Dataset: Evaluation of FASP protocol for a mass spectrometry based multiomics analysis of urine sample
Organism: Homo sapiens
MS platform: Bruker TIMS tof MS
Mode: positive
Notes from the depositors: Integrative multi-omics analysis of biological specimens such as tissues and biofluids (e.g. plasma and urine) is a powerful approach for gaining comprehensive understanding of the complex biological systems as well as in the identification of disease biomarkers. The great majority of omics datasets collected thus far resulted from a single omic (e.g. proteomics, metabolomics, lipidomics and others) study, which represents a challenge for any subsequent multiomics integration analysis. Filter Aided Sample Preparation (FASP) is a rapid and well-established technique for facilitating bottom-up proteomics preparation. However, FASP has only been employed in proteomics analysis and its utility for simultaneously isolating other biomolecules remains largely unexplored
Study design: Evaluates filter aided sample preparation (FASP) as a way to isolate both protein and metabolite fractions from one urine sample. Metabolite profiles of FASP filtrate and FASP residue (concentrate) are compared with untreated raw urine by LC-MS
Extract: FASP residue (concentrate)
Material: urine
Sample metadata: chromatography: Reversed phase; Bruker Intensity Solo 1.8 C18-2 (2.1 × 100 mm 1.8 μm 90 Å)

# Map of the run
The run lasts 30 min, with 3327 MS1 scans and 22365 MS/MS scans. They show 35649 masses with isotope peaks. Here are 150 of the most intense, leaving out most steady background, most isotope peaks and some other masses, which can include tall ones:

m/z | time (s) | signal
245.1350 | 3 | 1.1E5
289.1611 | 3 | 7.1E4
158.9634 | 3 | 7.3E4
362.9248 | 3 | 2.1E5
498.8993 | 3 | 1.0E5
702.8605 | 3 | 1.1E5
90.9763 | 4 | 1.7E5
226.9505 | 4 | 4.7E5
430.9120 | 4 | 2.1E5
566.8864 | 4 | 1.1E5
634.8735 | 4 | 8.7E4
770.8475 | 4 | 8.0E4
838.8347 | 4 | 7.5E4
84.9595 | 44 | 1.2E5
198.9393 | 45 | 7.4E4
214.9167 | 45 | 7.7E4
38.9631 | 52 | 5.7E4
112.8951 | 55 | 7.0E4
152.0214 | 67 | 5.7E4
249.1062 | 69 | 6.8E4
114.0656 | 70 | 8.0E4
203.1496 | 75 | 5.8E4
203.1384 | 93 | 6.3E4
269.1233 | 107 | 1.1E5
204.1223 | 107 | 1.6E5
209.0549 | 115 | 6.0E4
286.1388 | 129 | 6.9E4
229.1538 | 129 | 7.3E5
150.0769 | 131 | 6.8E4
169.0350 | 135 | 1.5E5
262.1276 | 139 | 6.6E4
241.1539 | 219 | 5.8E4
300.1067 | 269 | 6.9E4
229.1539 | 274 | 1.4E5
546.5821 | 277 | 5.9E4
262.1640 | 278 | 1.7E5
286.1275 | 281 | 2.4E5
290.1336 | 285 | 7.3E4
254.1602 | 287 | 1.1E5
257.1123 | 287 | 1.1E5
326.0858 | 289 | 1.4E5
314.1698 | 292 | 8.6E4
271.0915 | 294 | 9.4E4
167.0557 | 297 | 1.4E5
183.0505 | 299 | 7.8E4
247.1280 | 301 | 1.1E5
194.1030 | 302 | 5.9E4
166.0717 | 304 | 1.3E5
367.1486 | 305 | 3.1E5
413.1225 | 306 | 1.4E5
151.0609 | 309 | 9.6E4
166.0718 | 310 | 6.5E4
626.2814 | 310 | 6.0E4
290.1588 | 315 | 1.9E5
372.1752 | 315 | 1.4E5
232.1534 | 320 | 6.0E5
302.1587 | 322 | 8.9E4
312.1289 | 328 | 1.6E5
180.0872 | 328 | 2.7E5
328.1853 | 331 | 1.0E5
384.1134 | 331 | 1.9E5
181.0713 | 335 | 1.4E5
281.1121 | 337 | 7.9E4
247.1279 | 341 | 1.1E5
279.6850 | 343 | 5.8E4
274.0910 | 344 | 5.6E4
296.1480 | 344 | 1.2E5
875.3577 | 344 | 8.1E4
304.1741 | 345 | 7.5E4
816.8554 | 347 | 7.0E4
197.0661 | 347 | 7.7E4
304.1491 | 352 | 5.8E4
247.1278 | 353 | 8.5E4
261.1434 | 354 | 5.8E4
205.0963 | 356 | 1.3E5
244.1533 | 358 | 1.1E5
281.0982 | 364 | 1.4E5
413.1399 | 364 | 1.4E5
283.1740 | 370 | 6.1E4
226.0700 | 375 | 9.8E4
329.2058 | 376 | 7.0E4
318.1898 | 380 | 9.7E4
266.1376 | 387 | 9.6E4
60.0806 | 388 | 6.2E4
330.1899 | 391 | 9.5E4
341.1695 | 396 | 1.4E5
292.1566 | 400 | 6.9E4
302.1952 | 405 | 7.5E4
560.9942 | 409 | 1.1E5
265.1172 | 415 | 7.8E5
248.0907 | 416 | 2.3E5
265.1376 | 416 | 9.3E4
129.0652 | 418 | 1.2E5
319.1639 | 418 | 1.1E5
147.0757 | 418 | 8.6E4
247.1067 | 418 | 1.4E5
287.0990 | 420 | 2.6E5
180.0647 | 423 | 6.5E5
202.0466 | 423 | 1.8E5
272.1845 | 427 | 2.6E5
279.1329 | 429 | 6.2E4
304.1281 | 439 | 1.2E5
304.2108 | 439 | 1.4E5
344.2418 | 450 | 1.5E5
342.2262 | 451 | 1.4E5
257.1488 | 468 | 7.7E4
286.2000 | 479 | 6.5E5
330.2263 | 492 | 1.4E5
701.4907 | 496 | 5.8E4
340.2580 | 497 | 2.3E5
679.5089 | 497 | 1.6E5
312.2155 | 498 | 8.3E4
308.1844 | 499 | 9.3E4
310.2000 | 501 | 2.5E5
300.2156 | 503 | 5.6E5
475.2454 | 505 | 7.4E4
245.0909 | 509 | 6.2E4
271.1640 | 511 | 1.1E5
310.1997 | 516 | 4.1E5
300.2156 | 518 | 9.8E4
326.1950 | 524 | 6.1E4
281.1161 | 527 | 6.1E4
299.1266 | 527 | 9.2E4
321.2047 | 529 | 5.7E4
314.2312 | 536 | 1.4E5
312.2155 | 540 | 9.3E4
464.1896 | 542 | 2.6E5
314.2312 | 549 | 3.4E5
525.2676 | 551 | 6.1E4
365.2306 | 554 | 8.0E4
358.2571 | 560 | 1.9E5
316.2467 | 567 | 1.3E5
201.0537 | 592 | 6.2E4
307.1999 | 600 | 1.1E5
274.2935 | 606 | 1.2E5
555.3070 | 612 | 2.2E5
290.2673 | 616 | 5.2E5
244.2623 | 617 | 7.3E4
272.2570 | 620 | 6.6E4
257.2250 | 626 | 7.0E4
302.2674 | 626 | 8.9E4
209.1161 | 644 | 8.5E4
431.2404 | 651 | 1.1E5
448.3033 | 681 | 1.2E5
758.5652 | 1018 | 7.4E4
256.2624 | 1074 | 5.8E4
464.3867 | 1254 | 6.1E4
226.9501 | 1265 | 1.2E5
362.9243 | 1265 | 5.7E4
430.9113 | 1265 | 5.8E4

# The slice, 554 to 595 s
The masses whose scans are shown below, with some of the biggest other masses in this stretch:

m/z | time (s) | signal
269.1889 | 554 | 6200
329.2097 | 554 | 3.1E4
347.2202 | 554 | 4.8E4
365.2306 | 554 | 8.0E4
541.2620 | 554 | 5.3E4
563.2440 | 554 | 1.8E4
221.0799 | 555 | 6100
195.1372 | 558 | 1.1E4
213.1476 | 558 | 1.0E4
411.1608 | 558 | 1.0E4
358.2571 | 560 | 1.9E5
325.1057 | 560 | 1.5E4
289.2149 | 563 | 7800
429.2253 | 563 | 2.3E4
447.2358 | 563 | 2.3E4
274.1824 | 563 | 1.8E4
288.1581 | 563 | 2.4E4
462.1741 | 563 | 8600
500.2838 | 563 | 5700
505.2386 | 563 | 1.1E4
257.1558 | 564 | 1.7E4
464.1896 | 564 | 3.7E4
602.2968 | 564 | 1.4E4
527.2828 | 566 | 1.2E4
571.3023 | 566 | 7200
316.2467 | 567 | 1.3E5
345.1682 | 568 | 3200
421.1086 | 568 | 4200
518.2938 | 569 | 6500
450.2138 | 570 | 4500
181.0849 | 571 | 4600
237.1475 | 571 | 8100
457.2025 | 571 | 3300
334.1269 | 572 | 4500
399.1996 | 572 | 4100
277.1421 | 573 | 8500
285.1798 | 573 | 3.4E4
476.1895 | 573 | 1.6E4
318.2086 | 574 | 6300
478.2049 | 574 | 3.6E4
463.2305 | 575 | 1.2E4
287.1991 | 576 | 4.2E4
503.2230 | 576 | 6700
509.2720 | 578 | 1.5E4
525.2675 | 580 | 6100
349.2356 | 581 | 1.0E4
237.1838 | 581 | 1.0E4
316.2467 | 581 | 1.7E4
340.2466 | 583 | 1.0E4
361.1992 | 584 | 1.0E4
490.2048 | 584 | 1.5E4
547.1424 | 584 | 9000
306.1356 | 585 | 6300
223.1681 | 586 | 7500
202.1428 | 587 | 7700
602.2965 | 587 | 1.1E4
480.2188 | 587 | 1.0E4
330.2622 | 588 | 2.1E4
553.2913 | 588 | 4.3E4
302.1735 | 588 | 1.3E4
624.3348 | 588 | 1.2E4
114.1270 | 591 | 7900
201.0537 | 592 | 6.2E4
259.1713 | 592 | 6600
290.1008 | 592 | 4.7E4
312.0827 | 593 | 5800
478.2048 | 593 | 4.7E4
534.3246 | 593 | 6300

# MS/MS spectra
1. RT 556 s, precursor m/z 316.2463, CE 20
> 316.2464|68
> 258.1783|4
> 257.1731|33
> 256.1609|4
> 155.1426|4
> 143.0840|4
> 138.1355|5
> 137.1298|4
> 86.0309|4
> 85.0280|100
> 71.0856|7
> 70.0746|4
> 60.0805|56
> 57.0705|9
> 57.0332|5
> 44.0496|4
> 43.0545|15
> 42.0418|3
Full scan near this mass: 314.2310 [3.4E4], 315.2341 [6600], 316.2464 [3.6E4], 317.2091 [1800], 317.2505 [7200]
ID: Fragments are those of a acylcarnitine. Mass fits CAR 10:0, C17H33NO4, as [M+H]+. Branching and the place of the chain on the backbone are not determined.
Peak formulas, by exact mass: 43.0545 C3H7+; 57.0332 C3H5O+; 57.0705 C4H9+; 60.0805 C3H10N+; 71.0856 C5H11+; 85.0280 C4H5O2+; 155.1426 C10H19O+ loss of C7H15NO3; 257.1731 C14H25O4+ loss of C3H9N; 316.2464 C17H34NO4+ (precursor)

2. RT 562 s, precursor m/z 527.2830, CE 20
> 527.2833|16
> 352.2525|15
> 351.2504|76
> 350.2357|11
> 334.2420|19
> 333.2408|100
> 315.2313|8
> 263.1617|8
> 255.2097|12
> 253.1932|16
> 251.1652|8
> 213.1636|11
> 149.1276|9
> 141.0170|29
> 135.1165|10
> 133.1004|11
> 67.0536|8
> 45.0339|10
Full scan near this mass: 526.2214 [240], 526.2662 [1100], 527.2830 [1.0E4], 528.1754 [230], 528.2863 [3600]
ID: Ion formula probably C27H43O10+.
Chance of each structure for C27H42O10 [M+H]+: 0.30 CC12CC(=O)C3C(CCC4CC(OC5OC(C(=O)O)C(O)C(O)C5O)CCC43C)C1CCC2C(O)CO; 0.70 something else
Peak formulas, by exact mass: 45.0339 C2H5O+; 67.0536 C5H7+; 133.1004 C10H13+; 135.1165 C10H15+; 141.0170 C6H5O4+; 213.1636 C16H21+; 253.1932 C19H25+; 255.2097 C19H27+; 315.2313 C21H31O2+; 333.2408 C21H33O3+ loss of C6H10O7; 351.2504 C21H35O4+ loss of C6H8O6; 527.2833 C27H43O10+ (precursor)

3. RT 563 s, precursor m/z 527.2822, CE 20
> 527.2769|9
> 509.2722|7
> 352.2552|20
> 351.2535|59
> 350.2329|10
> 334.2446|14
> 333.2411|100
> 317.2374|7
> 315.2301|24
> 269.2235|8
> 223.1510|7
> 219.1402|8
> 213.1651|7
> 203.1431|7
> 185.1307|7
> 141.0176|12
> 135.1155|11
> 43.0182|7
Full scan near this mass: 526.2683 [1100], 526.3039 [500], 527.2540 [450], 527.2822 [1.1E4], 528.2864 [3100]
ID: Ion C27H43O10+, likely [M+H]+ of C27H42O10; structure open.
Chance of each structure for C27H42O10 [M+H]+: 0.20 CC12CC(=O)C3C(CCC4CC(OC5OC(C(=O)O)C(O)C(O)C5O)CCC43C)C1CCC2C(O)CO; 0.80 something else
Peak formulas, by exact mass: 43.0182 C2H3O+; 135.1155 C10H15+; 141.0176 C6H5O4+; 203.1431 C14H19O+; 315.2301 C21H31O2+; 333.2411 C21H33O3+ loss of C6H10O7; 509.2722 C27H41O9+ loss of H2O; 527.2769 C27H43O10+ (precursor)

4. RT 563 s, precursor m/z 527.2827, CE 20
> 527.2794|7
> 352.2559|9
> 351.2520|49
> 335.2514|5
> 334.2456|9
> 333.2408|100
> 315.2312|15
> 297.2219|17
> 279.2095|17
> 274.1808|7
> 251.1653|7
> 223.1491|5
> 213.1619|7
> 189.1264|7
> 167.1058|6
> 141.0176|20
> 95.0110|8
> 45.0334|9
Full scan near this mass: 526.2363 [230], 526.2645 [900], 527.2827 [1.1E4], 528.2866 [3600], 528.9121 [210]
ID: Ion formula probably C27H43O10+.
Chance of each structure for C27H42O10 [M+H]+: 0.20 CC12CC(=O)C3C(CCC4CC(OC5OC(C(=O)O)C(O)C(O)C5O)CCC43C)C1CCC2C(O)CO; 0.80 something else
Peak formulas, by exact mass: 45.0334 C2H5O+; 141.0176 C6H5O4+; 167.1058 C10H15O2+; 189.1264 C13H17O+; 279.2095 C21H27+; 315.2312 C21H31O2+; 333.2408 C21H33O3+ loss of C6H10O7; 351.2520 C21H35O4+ loss of C6H8O6; 527.2794 C27H43O10+ (precursor)

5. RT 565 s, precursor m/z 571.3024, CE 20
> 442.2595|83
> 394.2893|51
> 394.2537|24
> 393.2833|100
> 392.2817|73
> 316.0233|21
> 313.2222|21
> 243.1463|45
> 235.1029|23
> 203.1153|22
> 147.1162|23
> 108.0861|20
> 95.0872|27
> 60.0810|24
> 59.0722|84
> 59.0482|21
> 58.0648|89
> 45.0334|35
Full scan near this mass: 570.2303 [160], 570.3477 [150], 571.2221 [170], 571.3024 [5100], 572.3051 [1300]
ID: Precursor loses C5H7NO3 to 442.2595. Small ions: 147.1162 C11H15+, 60.0810 C3H10N+, 58.0648 C3H8N+, 45.0334 C2H5O+. No confident formula. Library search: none.

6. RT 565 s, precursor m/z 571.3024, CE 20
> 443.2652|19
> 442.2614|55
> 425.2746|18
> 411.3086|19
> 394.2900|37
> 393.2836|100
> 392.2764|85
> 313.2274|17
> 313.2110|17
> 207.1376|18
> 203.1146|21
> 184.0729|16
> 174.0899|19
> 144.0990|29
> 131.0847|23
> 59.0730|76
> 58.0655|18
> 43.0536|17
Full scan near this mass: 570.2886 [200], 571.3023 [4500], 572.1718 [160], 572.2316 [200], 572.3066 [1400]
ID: Precursor loses C5H7NO3 to 442.2614. Small ions: 131.0847 C10H11+, 58.0655 C3H8N+, 43.0536 C3H7+. No confident formula. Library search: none.

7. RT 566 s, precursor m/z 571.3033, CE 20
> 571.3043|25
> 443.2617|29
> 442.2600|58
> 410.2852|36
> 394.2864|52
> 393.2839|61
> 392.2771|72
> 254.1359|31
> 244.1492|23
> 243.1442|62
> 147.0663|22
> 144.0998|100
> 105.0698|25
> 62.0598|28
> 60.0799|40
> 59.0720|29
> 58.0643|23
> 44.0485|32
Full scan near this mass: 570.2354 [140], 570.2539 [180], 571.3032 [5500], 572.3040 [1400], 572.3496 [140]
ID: Precursor loses C5H7NO3 to 442.2600. Small ions: 147.0663 C7H7N4+, 105.0698 C8H9+, 62.0598 C2H8NO+, 60.0799 C3H10N+, 58.0643 C3H8N+. No confident formula. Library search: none.

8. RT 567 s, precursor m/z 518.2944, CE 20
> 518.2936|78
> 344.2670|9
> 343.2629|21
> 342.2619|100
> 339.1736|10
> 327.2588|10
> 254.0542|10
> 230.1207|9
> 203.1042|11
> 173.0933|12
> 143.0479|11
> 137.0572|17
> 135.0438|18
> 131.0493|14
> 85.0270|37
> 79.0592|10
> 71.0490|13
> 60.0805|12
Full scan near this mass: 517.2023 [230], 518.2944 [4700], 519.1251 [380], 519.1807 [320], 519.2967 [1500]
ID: Precursor loses C6H8O6 to 342.2619. Small ions: 71.0490 C4H7O+, 60.0805 C3H10N+. No confident formula. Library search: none.

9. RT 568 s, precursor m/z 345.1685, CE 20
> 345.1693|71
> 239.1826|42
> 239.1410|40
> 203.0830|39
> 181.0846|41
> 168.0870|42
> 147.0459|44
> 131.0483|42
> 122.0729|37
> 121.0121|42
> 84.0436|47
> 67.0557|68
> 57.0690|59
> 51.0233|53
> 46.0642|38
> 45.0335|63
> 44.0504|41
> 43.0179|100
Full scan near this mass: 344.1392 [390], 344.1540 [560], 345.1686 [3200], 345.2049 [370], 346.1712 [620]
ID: Ion formula probably C20H25O5+.

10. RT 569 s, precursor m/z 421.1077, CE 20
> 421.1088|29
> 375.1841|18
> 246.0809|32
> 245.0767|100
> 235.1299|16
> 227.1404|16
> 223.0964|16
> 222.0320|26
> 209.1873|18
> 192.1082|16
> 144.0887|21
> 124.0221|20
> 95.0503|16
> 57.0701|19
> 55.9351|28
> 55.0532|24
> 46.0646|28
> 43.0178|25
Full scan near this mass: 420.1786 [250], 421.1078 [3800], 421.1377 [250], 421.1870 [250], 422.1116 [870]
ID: Precursor loses C6H8O6 to 245.0767. Small ions: 57.0701 C4H9+, 46.0646 C2H8N+, 43.0178 C2H3O+. No confident formula. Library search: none.

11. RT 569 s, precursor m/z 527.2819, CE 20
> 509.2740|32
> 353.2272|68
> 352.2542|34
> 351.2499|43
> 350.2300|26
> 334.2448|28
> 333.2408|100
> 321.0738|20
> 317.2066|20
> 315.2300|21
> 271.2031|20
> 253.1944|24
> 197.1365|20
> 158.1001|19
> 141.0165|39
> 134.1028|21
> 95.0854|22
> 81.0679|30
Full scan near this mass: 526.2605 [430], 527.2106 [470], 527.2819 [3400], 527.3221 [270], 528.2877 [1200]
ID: Precursor loses C6H8O6 to 351.2499. Small ions: 95.0854 C7H11+. No confident formula. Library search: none.

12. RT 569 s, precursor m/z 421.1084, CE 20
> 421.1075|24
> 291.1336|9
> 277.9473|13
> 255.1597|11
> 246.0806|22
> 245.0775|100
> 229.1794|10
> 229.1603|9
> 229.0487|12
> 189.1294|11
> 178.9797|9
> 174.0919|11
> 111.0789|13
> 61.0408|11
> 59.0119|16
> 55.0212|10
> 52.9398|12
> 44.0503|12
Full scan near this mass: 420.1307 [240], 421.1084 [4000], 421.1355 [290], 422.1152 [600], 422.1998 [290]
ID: Ion formula probably C18H22NaO10+.
Peak formulas, by exact mass: 59.0119 C2H3O2+; 229.0487 C13H9O4+; 245.0775 C12H14NaO4+ loss of C6H8O6; 421.1075 C18H22NaO10+ (precursor)

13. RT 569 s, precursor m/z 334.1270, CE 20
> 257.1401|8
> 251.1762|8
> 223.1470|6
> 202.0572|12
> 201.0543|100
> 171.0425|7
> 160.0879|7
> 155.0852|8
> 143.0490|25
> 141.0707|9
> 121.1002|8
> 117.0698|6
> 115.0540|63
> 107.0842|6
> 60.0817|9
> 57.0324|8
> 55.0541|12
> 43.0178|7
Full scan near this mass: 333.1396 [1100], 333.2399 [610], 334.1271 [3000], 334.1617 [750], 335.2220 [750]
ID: Ion formula probably C17H20NO6+.
Peak formulas, by exact mass: 43.0178 C2H3O+; 55.0541 C4H7+; 57.0324 C3H5O+; 107.0842 C8H11+; 115.0540 C9H7+; 117.0698 C9H9+; 121.1002 C9H13+; 143.0490 C10H7O+ loss of C7H13NO5; 155.0852 C12H11+ loss of C5H9NO6; 171.0425 C11H7O2+ loss of C6H13NO4; 201.0543 C12H9O3+ loss of C5H11NO3

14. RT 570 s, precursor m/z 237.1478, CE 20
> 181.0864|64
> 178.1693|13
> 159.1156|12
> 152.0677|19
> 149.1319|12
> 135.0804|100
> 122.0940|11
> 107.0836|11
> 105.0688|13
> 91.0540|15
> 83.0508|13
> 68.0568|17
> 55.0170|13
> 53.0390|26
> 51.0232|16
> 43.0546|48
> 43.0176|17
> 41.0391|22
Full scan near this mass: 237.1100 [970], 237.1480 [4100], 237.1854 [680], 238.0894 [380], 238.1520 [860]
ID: Ion formula probably C14H21O3+.
Peak formulas, by exact mass: 41.0391 C3H5+ loss of C11H16O3; 43.0176 C2H3O+ loss of C12H18O2; 43.0546 C3H7+ loss of C11H14O3; 51.0232 C4H3+ loss of C10H18O3; 53.0390 C4H5+ loss of C10H16O3; 55.0170 C3H3O+ loss of C11H18O2; 91.0540 C7H7+ loss of C7H14O3; 105.0688 C8H9+ loss of C6H12O3; 135.0804 C9H11O+ loss of C5H10O2; 149.1319 C11H17+ loss of C3H4O3; 159.1156 C12H15+ loss of C2H6O3

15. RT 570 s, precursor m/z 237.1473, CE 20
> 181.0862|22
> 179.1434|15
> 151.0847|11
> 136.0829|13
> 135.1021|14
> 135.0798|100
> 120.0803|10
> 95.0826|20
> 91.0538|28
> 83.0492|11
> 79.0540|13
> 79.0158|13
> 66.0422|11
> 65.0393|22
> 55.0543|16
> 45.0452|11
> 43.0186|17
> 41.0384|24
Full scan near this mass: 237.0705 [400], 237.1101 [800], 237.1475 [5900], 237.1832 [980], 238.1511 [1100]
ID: Precursor loses C4H8 to 181.0862. Small ions: 135.0798 C9H11O+, 91.0538 C7H7+, 83.0492 C5H7O+, 79.0540 C6H7+, 55.0543 C4H7+, 41.0384 C3H5+. Possible markers: 91.0538 (benzyl or tropylium). Formula candidates: C14H21O3+, score 0.19. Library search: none.

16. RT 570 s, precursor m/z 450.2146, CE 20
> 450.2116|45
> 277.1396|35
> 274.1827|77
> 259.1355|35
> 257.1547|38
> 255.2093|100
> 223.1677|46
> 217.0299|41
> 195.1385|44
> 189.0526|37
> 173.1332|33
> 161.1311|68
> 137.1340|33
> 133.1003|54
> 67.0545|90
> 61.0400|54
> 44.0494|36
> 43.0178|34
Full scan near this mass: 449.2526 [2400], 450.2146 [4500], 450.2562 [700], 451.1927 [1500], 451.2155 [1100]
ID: Precursor loses C6H8O6 to 274.1827. Small ions: 133.1003 C10H13+, 67.0545 C5H7+, 44.0494 C2H6N+, 43.0178 C2H3O+. No confident formula. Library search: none.

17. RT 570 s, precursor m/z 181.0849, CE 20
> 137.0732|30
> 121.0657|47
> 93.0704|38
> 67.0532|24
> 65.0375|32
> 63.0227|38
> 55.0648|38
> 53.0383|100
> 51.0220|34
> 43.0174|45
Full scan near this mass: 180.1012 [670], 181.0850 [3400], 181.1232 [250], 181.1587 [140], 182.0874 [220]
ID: Ion C10H13O3+, likely [M+H]+ of C10H12O3; structure open.
Chance of each structure for C10H12O3 [M+H]+: 0.28 Anisyl acetate, COc1ccc(COC(C)=O)cc1; 0.72 something else
Peak formulas, by exact mass: 43.0174 C2H3O+ loss of C8H10O2; 51.0220 C4H3+ loss of C6H10O3; 53.0383 C4H5+ loss of C6H8O3; 63.0227 C5H3+ loss of C5H10O3; 65.0375 C5H5+ loss of C5H8O3; 67.0532 C5H7+ loss of C5H6O3; 93.0704 C7H9+ loss of C3H4O3

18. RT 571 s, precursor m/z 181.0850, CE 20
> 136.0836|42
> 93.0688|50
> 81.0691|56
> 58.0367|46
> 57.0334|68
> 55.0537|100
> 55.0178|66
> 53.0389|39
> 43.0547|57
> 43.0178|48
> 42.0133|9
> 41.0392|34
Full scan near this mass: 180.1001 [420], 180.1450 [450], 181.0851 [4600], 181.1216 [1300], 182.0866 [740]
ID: The ion is C10H13O3+.
Peak formulas, by exact mass: 41.0392 C3H5+ loss of C7H8O3; 43.0178 C2H3O+ loss of C8H10O2; 43.0547 C3H7+ loss of C7H6O3; 53.0389 C4H5+ loss of C6H8O3; 55.0178 C3H3O+ loss of C7H10O2; 55.0537 C4H7+ loss of C6H6O3; 57.0334 C3H5O+ loss of C7H8O2; 81.0691 C6H9+ loss of C4H4O3; 93.0688 C7H9+ loss of C3H4O3

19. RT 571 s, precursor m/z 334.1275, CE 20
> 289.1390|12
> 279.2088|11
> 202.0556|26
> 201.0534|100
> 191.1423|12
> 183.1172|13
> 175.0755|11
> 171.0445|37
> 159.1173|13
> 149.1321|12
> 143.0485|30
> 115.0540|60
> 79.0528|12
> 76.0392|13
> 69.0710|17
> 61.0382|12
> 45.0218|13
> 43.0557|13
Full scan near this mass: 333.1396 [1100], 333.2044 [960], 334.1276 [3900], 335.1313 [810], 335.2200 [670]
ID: Ion formula probably C17H20NO6+.
Peak formulas, by exact mass: 76.0392 C2H6NO2+; 115.0540 C9H7+; 143.0485 C10H7O+ loss of C7H13NO5; 149.1321 C11H17+ loss of C6H3NO6; 175.0755 C11H11O2+ loss of C6H9NO4; 201.0534 C12H9O3+ loss of C5H11NO3

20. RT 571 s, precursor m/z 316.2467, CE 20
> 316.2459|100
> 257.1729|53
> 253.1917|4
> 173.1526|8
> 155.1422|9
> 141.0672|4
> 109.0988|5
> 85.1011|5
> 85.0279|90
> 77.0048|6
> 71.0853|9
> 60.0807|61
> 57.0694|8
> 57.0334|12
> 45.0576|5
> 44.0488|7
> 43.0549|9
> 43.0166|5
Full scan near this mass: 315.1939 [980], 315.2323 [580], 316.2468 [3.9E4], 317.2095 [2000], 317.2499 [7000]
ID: acylcarnitine; CAR 10:0; C17H33NO4; [M+H]+.
Peak formulas, by exact mass: 43.0549 C3H7+; 44.0488 C2H6N+; 57.0334 C3H5O+; 57.0694 C4H9+; 60.0807 C3H10N+; 71.0853 C5H11+; 85.0279 C4H5O2+; 85.1011 C6H13+; 155.1422 C10H19O+ loss of C7H15NO3; 173.1526 C10H21O2+ loss of C7H13NO2; 257.1729 C14H25O4+ loss of C3H9N; 316.2459 C17H34NO4+ (precursor)

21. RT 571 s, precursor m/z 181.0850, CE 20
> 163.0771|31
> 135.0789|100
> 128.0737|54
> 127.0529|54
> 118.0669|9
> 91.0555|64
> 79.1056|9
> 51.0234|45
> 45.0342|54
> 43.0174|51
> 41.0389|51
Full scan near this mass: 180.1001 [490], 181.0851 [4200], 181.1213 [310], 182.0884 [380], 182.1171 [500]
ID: The ion is C10H13O3+.
Peak formulas, by exact mass: 41.0389 C3H5+ loss of C7H8O3; 43.0174 C2H3O+ loss of C8H10O2; 45.0342 C2H5O+ loss of C8H8O2; 51.0234 C4H3+ loss of C6H10O3; 127.0529 C10H7+ loss of 3 H2O; 135.0789 C9H11O+ loss of CH2O2

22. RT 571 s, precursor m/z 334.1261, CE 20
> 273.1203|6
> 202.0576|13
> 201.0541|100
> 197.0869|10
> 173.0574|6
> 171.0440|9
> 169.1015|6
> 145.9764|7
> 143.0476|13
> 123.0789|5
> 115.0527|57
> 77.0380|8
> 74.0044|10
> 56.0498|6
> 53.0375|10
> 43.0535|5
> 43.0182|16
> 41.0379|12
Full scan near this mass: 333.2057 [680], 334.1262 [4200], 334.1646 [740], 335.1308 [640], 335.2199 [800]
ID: Ion formula probably C17H20NO6+. A better scan would help confirm this.
Peak formulas, by exact mass: 41.0379 C3H5+; 43.0182 C2H3O+; 43.0535 C3H7+; 53.0375 C4H5+; 56.0498 C3H6N+; 77.0380 C6H5+; 143.0476 C10H7O+ loss of C7H13NO5; 169.1015 C13H13+ loss of C4H7NO6; 171.0440 C11H7O2+ loss of C6H13NO4; 201.0541 C12H9O3+ loss of C5H11NO3

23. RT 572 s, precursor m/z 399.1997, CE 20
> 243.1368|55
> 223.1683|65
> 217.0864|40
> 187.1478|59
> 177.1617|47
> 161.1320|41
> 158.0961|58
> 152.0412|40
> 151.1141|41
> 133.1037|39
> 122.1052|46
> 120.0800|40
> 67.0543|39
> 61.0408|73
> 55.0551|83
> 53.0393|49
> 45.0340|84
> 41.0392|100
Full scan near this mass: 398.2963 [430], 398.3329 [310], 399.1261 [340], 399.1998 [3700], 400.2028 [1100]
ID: Precursor loses C6H8O6 to 223.1683. Small ions: 161.1320 C12H17+, 158.0961 C11H12N+, 120.0800 C8H10N+, 67.0543 C5H7+. Possible markers: 120.0800 (phenylalanine immonium). No confident formula. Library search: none.

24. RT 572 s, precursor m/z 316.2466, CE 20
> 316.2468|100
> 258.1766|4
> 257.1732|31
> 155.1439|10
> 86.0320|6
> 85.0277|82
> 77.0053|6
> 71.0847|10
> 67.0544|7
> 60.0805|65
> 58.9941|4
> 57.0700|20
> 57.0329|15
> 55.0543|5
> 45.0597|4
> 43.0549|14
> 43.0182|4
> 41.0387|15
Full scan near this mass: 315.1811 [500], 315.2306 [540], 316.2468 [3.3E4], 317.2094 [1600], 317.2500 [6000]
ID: acylcarnitine; CAR 10:0; C17H33NO4; [M+H]+.
Peak formulas, by exact mass: 41.0387 C3H5+; 43.0182 C2H3O+; 43.0549 C3H7+; 55.0543 C4H7+; 57.0329 C3H5O+; 57.0700 C4H9+; 60.0805 C3H10N+; 67.0544 C5H7+; 71.0847 C5H11+; 85.0277 C4H5O2+; 257.1732 C14H25O4+ loss of C3H9N; 316.2468 C17H34NO4+ (precursor)

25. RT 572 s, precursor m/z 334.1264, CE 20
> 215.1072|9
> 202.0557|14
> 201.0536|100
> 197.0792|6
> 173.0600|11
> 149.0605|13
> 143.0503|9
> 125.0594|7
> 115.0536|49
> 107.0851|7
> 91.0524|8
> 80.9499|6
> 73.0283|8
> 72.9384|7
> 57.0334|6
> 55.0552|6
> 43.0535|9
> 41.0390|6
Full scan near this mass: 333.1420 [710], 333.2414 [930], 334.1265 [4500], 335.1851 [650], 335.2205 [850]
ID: Ion formula probably C17H20NO6+. A better scan would help confirm this.
Peak formulas, by exact mass: 41.0390 C3H5+; 43.0535 C3H7+; 57.0334 C3H5O+; 73.0283 C3H5O2+; 107.0851 C8H11+; 115.0536 C9H7+; 125.0594 C7H9O2+; 197.0792 C10H13O4+ loss of C7H7NO2; 201.0536 C12H9O3+ loss of C5H11NO3

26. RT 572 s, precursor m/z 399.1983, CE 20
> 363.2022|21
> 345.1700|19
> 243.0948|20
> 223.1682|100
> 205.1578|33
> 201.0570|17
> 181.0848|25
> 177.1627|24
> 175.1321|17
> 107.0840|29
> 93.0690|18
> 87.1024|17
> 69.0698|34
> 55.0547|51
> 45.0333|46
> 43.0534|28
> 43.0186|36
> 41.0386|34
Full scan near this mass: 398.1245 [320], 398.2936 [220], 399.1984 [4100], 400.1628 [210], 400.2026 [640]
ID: Precursor loses C6H8O6 to 223.1682. Small ions: 93.0690 C7H9+, 69.0698 C5H9+, 45.0333 C2H5O+, 41.0386 C3H5+. No confident formula. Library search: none.

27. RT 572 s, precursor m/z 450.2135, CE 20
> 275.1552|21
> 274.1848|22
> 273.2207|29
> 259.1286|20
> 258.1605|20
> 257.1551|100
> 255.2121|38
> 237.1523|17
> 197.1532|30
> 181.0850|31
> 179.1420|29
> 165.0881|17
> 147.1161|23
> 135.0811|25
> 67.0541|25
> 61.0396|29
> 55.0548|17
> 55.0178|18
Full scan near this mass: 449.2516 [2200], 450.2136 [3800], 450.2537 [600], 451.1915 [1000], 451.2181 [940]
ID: Small ions: 147.1161 C11H15+, 67.0541 C5H7+, 55.0178 C3H3O+. No confident formula. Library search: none.

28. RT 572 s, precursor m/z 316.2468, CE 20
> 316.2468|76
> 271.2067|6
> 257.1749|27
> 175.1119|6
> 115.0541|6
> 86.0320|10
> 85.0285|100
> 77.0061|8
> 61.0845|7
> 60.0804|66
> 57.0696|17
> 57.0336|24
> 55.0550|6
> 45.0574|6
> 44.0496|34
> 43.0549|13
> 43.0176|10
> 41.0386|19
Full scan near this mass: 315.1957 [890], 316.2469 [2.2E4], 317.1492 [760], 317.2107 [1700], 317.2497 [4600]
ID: acylcarnitine; CAR 10:0; C17H33NO4; [M+H]+. The spectrum gives chain length, not branching or attachment site.
Peak formulas, by exact mass: 41.0386 C3H5+; 43.0176 C2H3O+; 43.0549 C3H7+; 44.0496 C2H6N+; 55.0550 C4H7+; 57.0336 C3H5O+; 57.0696 C4H9+; 60.0804 C3H10N+; 85.0285 C4H5O2+; 115.0541 C9H7+; 316.2468 C17H34NO4+ (precursor)

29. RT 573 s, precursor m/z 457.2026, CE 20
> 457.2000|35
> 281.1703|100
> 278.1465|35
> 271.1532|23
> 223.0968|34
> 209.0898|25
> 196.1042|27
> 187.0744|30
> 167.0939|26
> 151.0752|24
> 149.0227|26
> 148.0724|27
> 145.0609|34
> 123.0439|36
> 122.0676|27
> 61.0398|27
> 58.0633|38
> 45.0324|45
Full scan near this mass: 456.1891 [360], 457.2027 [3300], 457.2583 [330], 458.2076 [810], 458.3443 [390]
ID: Precursor loses C6H8O6 to 281.1703. Small ions: 151.0752 C9H11O2+, 123.0439 C7H7O2+. No confident formula. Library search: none.

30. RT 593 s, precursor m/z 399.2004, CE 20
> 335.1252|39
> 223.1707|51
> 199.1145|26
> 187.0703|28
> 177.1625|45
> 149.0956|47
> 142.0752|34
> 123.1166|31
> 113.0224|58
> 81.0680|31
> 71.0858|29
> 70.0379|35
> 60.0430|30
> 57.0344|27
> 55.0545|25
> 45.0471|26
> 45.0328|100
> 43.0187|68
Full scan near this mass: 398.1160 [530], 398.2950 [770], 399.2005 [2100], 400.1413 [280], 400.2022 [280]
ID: Small ions: 149.0956 C10H13O+, 123.1166 C9H15+, 113.0224 C5H5O3+, 71.0858 C5H11+, 55.0545 C4H7+, 45.0328 C2H5O+. No confident formula. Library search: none.

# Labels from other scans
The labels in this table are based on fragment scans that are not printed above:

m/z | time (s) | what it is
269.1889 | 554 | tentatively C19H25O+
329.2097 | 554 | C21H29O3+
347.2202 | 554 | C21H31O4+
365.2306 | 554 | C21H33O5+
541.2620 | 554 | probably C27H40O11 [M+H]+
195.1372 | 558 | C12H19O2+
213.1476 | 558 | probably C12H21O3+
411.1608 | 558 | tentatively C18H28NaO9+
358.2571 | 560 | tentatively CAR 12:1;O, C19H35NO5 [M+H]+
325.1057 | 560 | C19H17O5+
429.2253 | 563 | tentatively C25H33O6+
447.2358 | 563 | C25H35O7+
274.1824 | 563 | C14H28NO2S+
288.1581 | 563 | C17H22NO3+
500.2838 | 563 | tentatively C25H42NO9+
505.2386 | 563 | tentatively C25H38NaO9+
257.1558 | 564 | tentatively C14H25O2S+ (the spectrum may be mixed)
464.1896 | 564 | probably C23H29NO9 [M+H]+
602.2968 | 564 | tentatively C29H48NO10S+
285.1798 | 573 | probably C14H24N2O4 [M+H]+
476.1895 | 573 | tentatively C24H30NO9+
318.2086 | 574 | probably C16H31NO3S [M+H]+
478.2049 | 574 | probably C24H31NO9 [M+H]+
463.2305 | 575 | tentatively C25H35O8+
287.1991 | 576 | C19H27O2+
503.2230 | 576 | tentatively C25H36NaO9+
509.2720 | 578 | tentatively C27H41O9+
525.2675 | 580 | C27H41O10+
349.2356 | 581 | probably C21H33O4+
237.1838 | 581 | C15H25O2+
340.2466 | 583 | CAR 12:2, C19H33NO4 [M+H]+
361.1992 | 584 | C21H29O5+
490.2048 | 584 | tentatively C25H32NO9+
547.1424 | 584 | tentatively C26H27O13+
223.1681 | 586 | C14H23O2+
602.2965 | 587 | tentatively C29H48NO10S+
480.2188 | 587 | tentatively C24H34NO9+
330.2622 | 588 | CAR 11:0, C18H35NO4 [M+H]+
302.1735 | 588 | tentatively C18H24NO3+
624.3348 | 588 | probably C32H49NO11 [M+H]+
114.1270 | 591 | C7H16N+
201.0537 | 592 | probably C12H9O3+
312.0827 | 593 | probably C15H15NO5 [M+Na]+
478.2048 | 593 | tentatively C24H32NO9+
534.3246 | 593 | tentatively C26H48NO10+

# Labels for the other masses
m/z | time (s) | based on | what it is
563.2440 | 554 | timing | probably [M+Na]+ of the molecule that gives 541.2620 (C27H40O11)
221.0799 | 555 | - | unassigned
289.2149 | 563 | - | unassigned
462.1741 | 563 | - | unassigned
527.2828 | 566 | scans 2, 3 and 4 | probably C27H42O10 [M+H]+
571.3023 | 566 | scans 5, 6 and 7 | unassigned
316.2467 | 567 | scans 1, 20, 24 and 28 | CAR 10:0, C17H33NO4 [M+H]+
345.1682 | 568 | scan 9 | tentatively C20H25O5+
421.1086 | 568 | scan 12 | tentatively C18H22NaO10+
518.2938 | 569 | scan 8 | unassigned
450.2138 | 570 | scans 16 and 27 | unassigned
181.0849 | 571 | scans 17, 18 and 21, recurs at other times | probably C10H12O3 [M+H]+ (perhaps background, or a peak's tail)
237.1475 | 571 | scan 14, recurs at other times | tentatively C14H21O3+ (perhaps background, or a peak's tail)
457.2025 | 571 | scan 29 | unassigned
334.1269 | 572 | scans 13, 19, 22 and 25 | tentatively C17H20NO6+
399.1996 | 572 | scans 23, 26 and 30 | unassigned
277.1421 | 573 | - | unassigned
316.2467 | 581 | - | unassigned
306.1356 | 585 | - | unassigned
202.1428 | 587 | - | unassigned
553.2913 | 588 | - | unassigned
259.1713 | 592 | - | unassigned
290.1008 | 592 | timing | probably [M+H]+ of the molecule that gives 312.0827 (C15H15NO5)

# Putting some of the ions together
- At 554 s, 2 masses probably come from one molecule, C27H40O11: 541.2620 [M+H]+ and 563.2440 [M+Na]+.
- At 593 s, 2 masses probably come from one molecule, C15H15NO5: 312.0827 [M+Na]+ and 290.1008 [M+H]+.